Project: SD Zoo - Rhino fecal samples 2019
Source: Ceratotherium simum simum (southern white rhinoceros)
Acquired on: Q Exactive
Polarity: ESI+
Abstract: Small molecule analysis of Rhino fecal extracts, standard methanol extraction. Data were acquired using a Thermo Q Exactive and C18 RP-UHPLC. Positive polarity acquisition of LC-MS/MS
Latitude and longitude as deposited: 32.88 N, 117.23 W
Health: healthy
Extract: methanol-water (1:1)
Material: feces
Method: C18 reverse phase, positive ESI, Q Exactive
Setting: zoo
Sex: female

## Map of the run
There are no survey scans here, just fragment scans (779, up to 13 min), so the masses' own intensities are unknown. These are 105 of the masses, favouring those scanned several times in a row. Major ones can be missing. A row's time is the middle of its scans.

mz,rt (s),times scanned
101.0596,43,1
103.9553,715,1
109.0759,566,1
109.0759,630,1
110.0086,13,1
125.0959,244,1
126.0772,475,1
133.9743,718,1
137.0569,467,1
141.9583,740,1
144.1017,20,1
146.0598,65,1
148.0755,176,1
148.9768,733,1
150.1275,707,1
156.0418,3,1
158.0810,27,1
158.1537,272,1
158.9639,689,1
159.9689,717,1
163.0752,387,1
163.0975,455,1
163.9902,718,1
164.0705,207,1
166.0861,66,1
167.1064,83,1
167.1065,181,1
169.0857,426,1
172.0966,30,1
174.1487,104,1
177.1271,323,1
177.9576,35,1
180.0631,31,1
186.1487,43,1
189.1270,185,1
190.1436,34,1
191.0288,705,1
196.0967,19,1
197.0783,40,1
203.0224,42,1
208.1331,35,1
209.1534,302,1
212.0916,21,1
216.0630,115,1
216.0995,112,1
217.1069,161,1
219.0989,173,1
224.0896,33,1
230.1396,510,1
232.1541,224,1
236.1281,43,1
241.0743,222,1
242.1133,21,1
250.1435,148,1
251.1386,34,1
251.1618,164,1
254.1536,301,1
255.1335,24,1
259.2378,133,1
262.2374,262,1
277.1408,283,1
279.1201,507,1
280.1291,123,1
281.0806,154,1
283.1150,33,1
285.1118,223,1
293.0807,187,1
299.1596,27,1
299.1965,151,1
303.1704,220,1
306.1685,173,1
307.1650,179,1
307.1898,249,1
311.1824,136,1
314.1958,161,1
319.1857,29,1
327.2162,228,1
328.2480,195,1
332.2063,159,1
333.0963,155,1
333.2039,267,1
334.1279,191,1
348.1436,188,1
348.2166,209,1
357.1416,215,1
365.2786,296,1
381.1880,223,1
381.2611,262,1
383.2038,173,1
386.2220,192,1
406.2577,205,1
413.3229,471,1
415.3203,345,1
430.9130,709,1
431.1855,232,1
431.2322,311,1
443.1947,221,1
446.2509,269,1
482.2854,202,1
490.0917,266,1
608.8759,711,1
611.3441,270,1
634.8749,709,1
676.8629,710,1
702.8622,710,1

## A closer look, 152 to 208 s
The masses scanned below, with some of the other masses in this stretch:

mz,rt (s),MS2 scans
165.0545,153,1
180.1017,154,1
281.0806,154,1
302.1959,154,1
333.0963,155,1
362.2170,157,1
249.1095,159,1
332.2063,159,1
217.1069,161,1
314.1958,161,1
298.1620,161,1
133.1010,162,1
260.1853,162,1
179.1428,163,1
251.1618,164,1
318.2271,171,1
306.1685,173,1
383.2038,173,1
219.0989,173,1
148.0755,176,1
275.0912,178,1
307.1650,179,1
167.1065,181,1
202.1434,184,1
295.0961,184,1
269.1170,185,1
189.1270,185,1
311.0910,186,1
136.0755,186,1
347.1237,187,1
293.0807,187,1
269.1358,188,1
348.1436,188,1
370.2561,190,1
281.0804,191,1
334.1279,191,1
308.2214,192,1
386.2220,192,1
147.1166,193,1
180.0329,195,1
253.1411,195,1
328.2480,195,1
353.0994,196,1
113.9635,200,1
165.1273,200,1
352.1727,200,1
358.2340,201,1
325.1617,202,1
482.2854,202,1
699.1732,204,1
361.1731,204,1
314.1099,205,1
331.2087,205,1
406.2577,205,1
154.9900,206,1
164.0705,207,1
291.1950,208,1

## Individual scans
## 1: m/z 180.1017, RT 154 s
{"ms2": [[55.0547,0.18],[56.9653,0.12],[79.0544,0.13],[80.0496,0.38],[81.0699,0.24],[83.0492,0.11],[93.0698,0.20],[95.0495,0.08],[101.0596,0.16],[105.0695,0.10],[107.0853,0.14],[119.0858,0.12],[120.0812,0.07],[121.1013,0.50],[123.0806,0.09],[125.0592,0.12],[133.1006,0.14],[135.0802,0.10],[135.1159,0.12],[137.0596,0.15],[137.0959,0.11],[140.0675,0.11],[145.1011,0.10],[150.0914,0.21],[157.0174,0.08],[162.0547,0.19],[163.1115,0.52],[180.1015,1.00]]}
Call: Ion formula C10H14NO2+; adduct and structure open. (p = 1.00).
Peaks:
  180.1015: C10H14NO2+ (precursor)
  150.0914: C9H12NO+ (CH2O lost)
  137.0959: C9H13O+ (HNCO lost)
  137.0596: C8H9O2+ (C2H5N lost)
  135.0802: C9H11O+ (CH3NO lost)
  125.0592: C7H9O2+ (C3H5N lost)
  123.0806: C8H11O+ (C2H3NO lost)
  121.1013: C9H13+ (CHNO2 lost)
  120.0812: C8H10N+ (C2H4O2 lost)
  119.0858: C9H11+ (CH3NO2 lost)
  107.0853: C8H11+ (C2H3NO2 lost)
  105.0695: C8H9+ (C2H5NO2 lost)
  101.0596: C5H9O2+ (C5H5N lost)
  95.0495: C6H7O+ (C4H7NO lost)
  93.0698: C7H9+ (C3H5NO2 lost)
  83.0492: C5H7O+ (C5H7NO lost)
  81.0699: C6H9+ (C4H5NO2 lost)
  80.0496: C5H6N+ (C5H8O2 lost)
  79.0544: C6H7+ (C4H7NO2 lost)
  55.0547: C4H7+ (C6H7NO2 lost)

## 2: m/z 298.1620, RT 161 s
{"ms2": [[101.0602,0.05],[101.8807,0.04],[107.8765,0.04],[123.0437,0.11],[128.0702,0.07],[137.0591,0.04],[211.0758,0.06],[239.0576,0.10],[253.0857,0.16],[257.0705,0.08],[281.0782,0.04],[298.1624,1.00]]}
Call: Low-mass fragments fit 128.0702 C6H10NO2+. Formula: undetermined. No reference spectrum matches.

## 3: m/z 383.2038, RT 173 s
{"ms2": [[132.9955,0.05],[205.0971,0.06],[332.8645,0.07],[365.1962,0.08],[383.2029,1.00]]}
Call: Best ion formula, uncertain: C18H32NaO7+. Another ion of the same compound would help confirm this.

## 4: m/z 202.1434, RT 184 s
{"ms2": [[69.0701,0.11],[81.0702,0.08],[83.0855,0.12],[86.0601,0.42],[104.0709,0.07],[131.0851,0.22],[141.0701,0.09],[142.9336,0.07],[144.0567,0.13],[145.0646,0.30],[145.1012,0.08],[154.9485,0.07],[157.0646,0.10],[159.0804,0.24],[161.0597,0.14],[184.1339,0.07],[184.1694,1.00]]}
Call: Best ion formula, uncertain: C10H20NO3+. Some main peaks are unassigned, so the spectrum may be mixed.

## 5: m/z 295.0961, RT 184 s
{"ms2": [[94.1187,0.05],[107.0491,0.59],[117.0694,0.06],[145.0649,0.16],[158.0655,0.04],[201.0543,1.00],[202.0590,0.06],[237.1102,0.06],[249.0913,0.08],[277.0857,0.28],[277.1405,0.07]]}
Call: Ion C18H15O4+, likely [M+H]+ of C18H14O4; structure open. (p = 0.88).
Peaks:
  277.0857: C18H13O3+ (H2O lost)
  249.0913: C17H13O2+ (CH2O2 lost)
  201.0543: C12H9O3+ (C6H6O lost)
  145.0649: C10H9O+ (C8H6O3 lost)
  117.0694: C9H9+ (C9H6O4 lost)
  107.0491: C7H7O+ (C11H8O3 lost)

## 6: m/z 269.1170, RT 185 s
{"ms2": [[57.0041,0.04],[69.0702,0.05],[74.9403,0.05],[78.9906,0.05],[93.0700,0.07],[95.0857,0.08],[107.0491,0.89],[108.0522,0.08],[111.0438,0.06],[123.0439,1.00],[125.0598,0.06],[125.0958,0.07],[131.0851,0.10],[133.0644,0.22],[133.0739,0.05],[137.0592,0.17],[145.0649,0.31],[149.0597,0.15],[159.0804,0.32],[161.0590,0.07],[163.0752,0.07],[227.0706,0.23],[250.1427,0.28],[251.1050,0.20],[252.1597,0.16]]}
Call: Ion formula C17H17O3+; adduct and structure open. (p = 1.00).
Peaks:
  227.0706: C14H11O3+ (C3H6 lost)
  163.0752: C10H11O2+ (C7H6O lost)
  161.0590: C10H9O2+ (C7H8O lost)
  159.0804: C11H11O+ (C6H6O2 lost)
  149.0597: C9H9O2+ (C8H8O lost)
  145.0649: C10H9O+ (C7H8O2 lost)
  137.0592: C8H9O2+ (C9H8O lost)
  133.0644: C9H9O+ (C8H8O2 lost)
  131.0851: C10H11+ (C7H6O3 lost)
  125.0598: C7H9O2+ (C10H8O lost)
  123.0439: C7H7O2+ (C10H10O lost)
  111.0438: C6H7O2+ (C11H10O lost)
  107.0491: C7H7O+ (C10H10O2 lost)
  95.0857: C7H11+ (C10H6O3 lost)
  93.0700: C7H9+ (C10H8O3 lost)
  69.0702: C5H9+

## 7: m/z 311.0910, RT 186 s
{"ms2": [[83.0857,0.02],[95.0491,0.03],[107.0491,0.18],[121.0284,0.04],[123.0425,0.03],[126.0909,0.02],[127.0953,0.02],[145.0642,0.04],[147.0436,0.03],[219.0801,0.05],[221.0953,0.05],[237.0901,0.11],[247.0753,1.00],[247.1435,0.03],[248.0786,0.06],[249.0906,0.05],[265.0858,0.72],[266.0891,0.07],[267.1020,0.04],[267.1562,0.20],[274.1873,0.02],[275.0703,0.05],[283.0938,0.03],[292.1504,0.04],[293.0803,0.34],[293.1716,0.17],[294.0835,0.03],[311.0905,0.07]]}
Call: Ion C18H15O5+, likely [M+H]+ of C18H14O5; structure open. (p = 0.94).
Peaks:
  311.0905: C18H15O5+ (precursor)
  293.0803: C18H13O4+ (H2O lost)
  275.0703: C18H11O3+ (2 H2O lost)
  267.1020: C17H15O3+ (CO2 lost)
  265.0858: C17H13O3+ (CH2O2 lost)
  249.0906: C17H13O2+ (CH2O3 lost)
  247.0753: C17H11O2+ (CH2O2 + H2O lost)
  237.0901: C16H13O2+ (C2H2O3 lost)
  221.0953: C16H13O+ (C2H2O4 lost)
  219.0801: C16H11O+ (C2H4O4 lost)
  145.0642: C10H9O+ (C8H6O4 lost)
  107.0491: C7H7O+

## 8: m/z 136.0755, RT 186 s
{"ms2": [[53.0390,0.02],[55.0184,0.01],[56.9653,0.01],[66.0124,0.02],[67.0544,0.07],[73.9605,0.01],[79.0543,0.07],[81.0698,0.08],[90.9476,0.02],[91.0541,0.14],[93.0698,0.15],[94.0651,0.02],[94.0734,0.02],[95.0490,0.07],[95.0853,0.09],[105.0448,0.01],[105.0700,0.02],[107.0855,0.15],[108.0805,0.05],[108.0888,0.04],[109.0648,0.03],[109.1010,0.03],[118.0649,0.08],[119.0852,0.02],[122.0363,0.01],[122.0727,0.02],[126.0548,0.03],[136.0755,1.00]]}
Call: Ion formula C8H10NO+; adduct and structure open. (p = 1.00).
Peaks:
  136.0755: C8H10NO+ (precursor)
  118.0649: C8H8N+ (H2O lost)
  109.0648: C7H9O+ (HCN lost)
  108.0805: C7H10N+ (CO lost)
  95.0490: C6H7O+ (C2H3N lost)
  94.0651: C6H8N+ (C2H2O lost)
  93.0698: C7H9+ (HNCO lost)
  91.0541: C7H7+ (CH3NO lost)
  81.0698: C6H9+ (C2HNO lost)
  79.0543: C6H7+ (C2H3NO lost)
  67.0544: C5H7+ (C3H3NO lost)
  55.0184: C3H3O+ (C5H7N lost)
  53.0390: C4H5+ (C4H5NO lost)

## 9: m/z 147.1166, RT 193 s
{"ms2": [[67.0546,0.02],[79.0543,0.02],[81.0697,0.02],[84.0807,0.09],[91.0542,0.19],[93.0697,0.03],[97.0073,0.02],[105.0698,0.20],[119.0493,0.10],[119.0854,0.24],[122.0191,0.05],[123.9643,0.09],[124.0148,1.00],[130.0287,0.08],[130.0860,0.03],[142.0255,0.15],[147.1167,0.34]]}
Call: Ion formula C11H15+; adduct and structure open. This scan alone may not settle the call. Some main peaks are unassigned, so the spectrum may be mixed.

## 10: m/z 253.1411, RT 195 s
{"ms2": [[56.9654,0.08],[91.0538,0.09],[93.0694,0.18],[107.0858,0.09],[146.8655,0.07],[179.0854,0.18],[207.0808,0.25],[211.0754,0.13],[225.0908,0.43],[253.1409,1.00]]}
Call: Low-mass fragments fit 93.0694 C7H9+, 91.0538 C7H7+. Formula: undetermined. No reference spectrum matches.

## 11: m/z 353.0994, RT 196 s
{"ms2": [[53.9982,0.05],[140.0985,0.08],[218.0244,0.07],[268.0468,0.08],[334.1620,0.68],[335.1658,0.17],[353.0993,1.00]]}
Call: Ion formula C18H18NaO6+; adduct and structure open. Another ion of the same compound would help confirm this.

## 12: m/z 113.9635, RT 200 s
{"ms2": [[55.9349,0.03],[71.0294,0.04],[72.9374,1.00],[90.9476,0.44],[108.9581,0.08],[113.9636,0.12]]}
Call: Reads as iron adduct ion (FeC2H4NO+). (p = 0.97)

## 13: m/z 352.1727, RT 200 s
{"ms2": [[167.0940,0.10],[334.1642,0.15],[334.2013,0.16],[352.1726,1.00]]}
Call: Best ion formula, uncertain: C16H27NNaO6+. This scan alone may not settle the call.

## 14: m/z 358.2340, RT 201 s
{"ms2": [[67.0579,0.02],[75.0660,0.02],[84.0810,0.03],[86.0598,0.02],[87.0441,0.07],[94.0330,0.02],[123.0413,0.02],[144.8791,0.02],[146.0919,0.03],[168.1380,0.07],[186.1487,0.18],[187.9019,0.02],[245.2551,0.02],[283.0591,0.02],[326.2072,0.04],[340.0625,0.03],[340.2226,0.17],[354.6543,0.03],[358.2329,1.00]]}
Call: Best ion formula, uncertain: C17H32N3O5+. This scan alone may not settle the call. (p = 0.78).
Peaks:
  358.2329: C17H32N3O5+ (precursor)
  340.2226: C17H30N3O4+ (H2O lost)
  326.2072: C16H28N3O4+ (CH4O lost)
  186.1487: C10H20NO2+ (C7H12N2O3 lost)
  168.1380: C10H18NO+ (C7H14N2O4 lost)
  146.0919: C5H12N3O2+
  87.0441: C4H7O2+
  86.0598: C4H8NO+
  84.0810: C5H10N+

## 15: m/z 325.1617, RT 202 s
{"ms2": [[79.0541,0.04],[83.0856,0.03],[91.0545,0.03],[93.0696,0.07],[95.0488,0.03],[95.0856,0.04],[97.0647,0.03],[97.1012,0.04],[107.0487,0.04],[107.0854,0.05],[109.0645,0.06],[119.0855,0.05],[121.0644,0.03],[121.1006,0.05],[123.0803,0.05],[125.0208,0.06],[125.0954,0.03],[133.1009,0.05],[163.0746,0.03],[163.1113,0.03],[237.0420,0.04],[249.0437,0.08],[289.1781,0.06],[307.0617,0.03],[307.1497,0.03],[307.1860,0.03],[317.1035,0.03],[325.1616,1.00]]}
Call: Best ion formula, uncertain: C15H26NaO6+. This scan alone may not settle the call. (p = 0.73).
Peaks:
  325.1616: C15H26NaO6+ (precursor)
  163.1113: C11H15O+
  163.0746: C10H11O2+
  133.1009: C10H13+
  125.0954: C8H13O+
  125.0208: C4H6NaO3+
  123.0803: C8H11O+
  121.1006: C9H13+
  121.0644: C8H9O+
  119.0855: C9H11+
  109.0645: C7H9O+
  107.0854: C8H11+
  107.0487: C7H7O+
  97.1012: C7H13+
  97.0647: C6H9O+
  95.0856: C7H11+
  95.0488: C6H7O+
  93.0696: C7H9+
  91.0545: C7H7+
  83.0856: C6H11+
  79.0541: C6H7+

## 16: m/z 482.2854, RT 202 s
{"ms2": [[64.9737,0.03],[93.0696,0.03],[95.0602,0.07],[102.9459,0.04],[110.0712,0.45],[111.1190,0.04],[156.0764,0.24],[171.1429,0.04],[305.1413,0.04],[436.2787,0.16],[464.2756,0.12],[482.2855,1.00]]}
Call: Ion C24H40N3O7+, likely [M+H]+ of C24H39N3O7; structure open. (p = 0.87).
Peaks:
  482.2855: C24H40N3O7+ (precursor)
  464.2756: C24H38N3O6+ (H2O lost)
  156.0764: C6H10N3O2+
  110.0712: C5H8N3+
  95.0602: C5H7N2+
  93.0696: C7H9+

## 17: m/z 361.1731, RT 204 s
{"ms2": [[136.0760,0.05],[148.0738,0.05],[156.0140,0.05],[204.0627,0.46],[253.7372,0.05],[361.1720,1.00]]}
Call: Best ion formula, uncertain: C17H26N2NaO5+. This scan alone may not settle the call. (p = 0.87).
Peaks:
  361.1720: C17H26N2NaO5+ (precursor)
  204.0627: C9H11NNaO3+ (C8H15NO2 lost)
  148.0738: C7H11NNaO+
  136.0760: C8H10NO+

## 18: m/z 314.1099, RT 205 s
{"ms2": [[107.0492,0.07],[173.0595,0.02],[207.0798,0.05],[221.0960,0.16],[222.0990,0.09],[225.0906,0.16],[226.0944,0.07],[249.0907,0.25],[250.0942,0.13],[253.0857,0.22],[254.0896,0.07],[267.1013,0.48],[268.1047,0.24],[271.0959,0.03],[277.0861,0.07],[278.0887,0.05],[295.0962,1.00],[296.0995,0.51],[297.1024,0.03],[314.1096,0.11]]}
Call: Best ion formula, uncertain: C18H17O5+. The selected precursor is its M+1 isotope peak. (p = 0.67)

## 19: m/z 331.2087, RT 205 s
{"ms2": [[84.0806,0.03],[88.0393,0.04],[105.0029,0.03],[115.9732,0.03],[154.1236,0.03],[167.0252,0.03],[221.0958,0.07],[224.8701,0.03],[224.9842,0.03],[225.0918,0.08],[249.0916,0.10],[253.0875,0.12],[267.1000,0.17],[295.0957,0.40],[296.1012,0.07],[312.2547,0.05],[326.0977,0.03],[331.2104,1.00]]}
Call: Ion formula C15H32NaO6+; adduct and structure open. Another ion of the same compound would help confirm this.

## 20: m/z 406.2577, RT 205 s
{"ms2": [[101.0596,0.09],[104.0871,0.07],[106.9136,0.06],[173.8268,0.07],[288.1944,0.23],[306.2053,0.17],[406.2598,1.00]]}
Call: Ion formula C23H36NO5+; adduct and structure open.

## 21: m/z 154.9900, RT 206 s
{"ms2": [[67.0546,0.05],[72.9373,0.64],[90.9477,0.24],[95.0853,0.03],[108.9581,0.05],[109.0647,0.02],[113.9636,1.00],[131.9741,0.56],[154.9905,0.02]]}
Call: Reads as inorganic or metal-containing ion. (p = 0.80)

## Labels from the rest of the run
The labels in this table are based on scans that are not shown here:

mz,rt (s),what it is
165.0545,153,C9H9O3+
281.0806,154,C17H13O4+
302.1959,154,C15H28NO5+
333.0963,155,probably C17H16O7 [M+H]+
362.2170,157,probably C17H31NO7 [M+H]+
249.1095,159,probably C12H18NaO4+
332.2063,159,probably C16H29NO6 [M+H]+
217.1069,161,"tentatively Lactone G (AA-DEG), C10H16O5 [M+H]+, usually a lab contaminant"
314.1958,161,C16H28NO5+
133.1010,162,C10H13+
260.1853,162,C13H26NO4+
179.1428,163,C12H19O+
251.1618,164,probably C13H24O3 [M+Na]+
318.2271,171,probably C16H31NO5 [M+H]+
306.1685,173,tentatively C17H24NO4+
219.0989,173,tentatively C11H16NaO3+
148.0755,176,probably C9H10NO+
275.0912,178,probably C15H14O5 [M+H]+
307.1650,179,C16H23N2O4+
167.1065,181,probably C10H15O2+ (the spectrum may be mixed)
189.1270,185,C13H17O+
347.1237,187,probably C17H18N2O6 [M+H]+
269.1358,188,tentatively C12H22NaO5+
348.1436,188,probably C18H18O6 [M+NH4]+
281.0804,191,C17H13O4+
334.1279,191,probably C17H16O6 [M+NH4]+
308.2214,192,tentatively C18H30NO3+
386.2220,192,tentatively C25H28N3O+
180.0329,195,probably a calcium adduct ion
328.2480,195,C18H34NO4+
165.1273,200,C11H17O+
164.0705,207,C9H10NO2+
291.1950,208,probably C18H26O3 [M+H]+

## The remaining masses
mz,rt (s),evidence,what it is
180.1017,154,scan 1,C10H14NO2+
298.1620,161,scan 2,not assigned
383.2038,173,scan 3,tentatively C18H32NaO7+
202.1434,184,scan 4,tentatively C10H20NO3+ (the spectrum may be mixed)
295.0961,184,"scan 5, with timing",probably [M+H-2H2O]+ of the molecule that gives 348.1436 (C18H18O6)
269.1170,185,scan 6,C17H17O3+
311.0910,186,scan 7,probably C18H14O5 [M+H]+
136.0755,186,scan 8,C8H10NO+
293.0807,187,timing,probably [M+H-H2O]+ of the molecule that gives 311.0910 (C18H14O5)
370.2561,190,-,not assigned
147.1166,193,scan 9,probably C11H15+ (the spectrum may be mixed)
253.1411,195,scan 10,not assigned
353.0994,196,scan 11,probably C18H18NaO6+
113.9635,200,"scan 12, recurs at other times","probably an iron adduct ion (perhaps background, or a peak's tail)"
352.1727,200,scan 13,tentatively C16H27NNaO6+
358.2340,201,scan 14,tentatively C17H32N3O5+
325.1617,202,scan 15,tentatively C15H26NaO6+
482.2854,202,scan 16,probably C24H39N3O7 [M+H]+
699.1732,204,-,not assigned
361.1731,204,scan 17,tentatively C17H26N2NaO5+
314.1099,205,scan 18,perhaps an isotope peak of C18H17O5+
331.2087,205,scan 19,probably C15H32NaO6+
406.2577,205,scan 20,probably C23H36NO5+
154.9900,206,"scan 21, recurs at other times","probably an inorganic or metal-containing ion (perhaps background, or a peak's tail)"

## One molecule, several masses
- At 186 s, 2 masses probably come from one molecule, C18H14O5: 311.0910 [M+H]+ and 293.0807 [M+H-H2O]+.
- At 188 s, 2 masses probably come from one molecule, C18H18O6: 348.1436 [M+NH4]+ and 295.0961 [M+H-2H2O]+.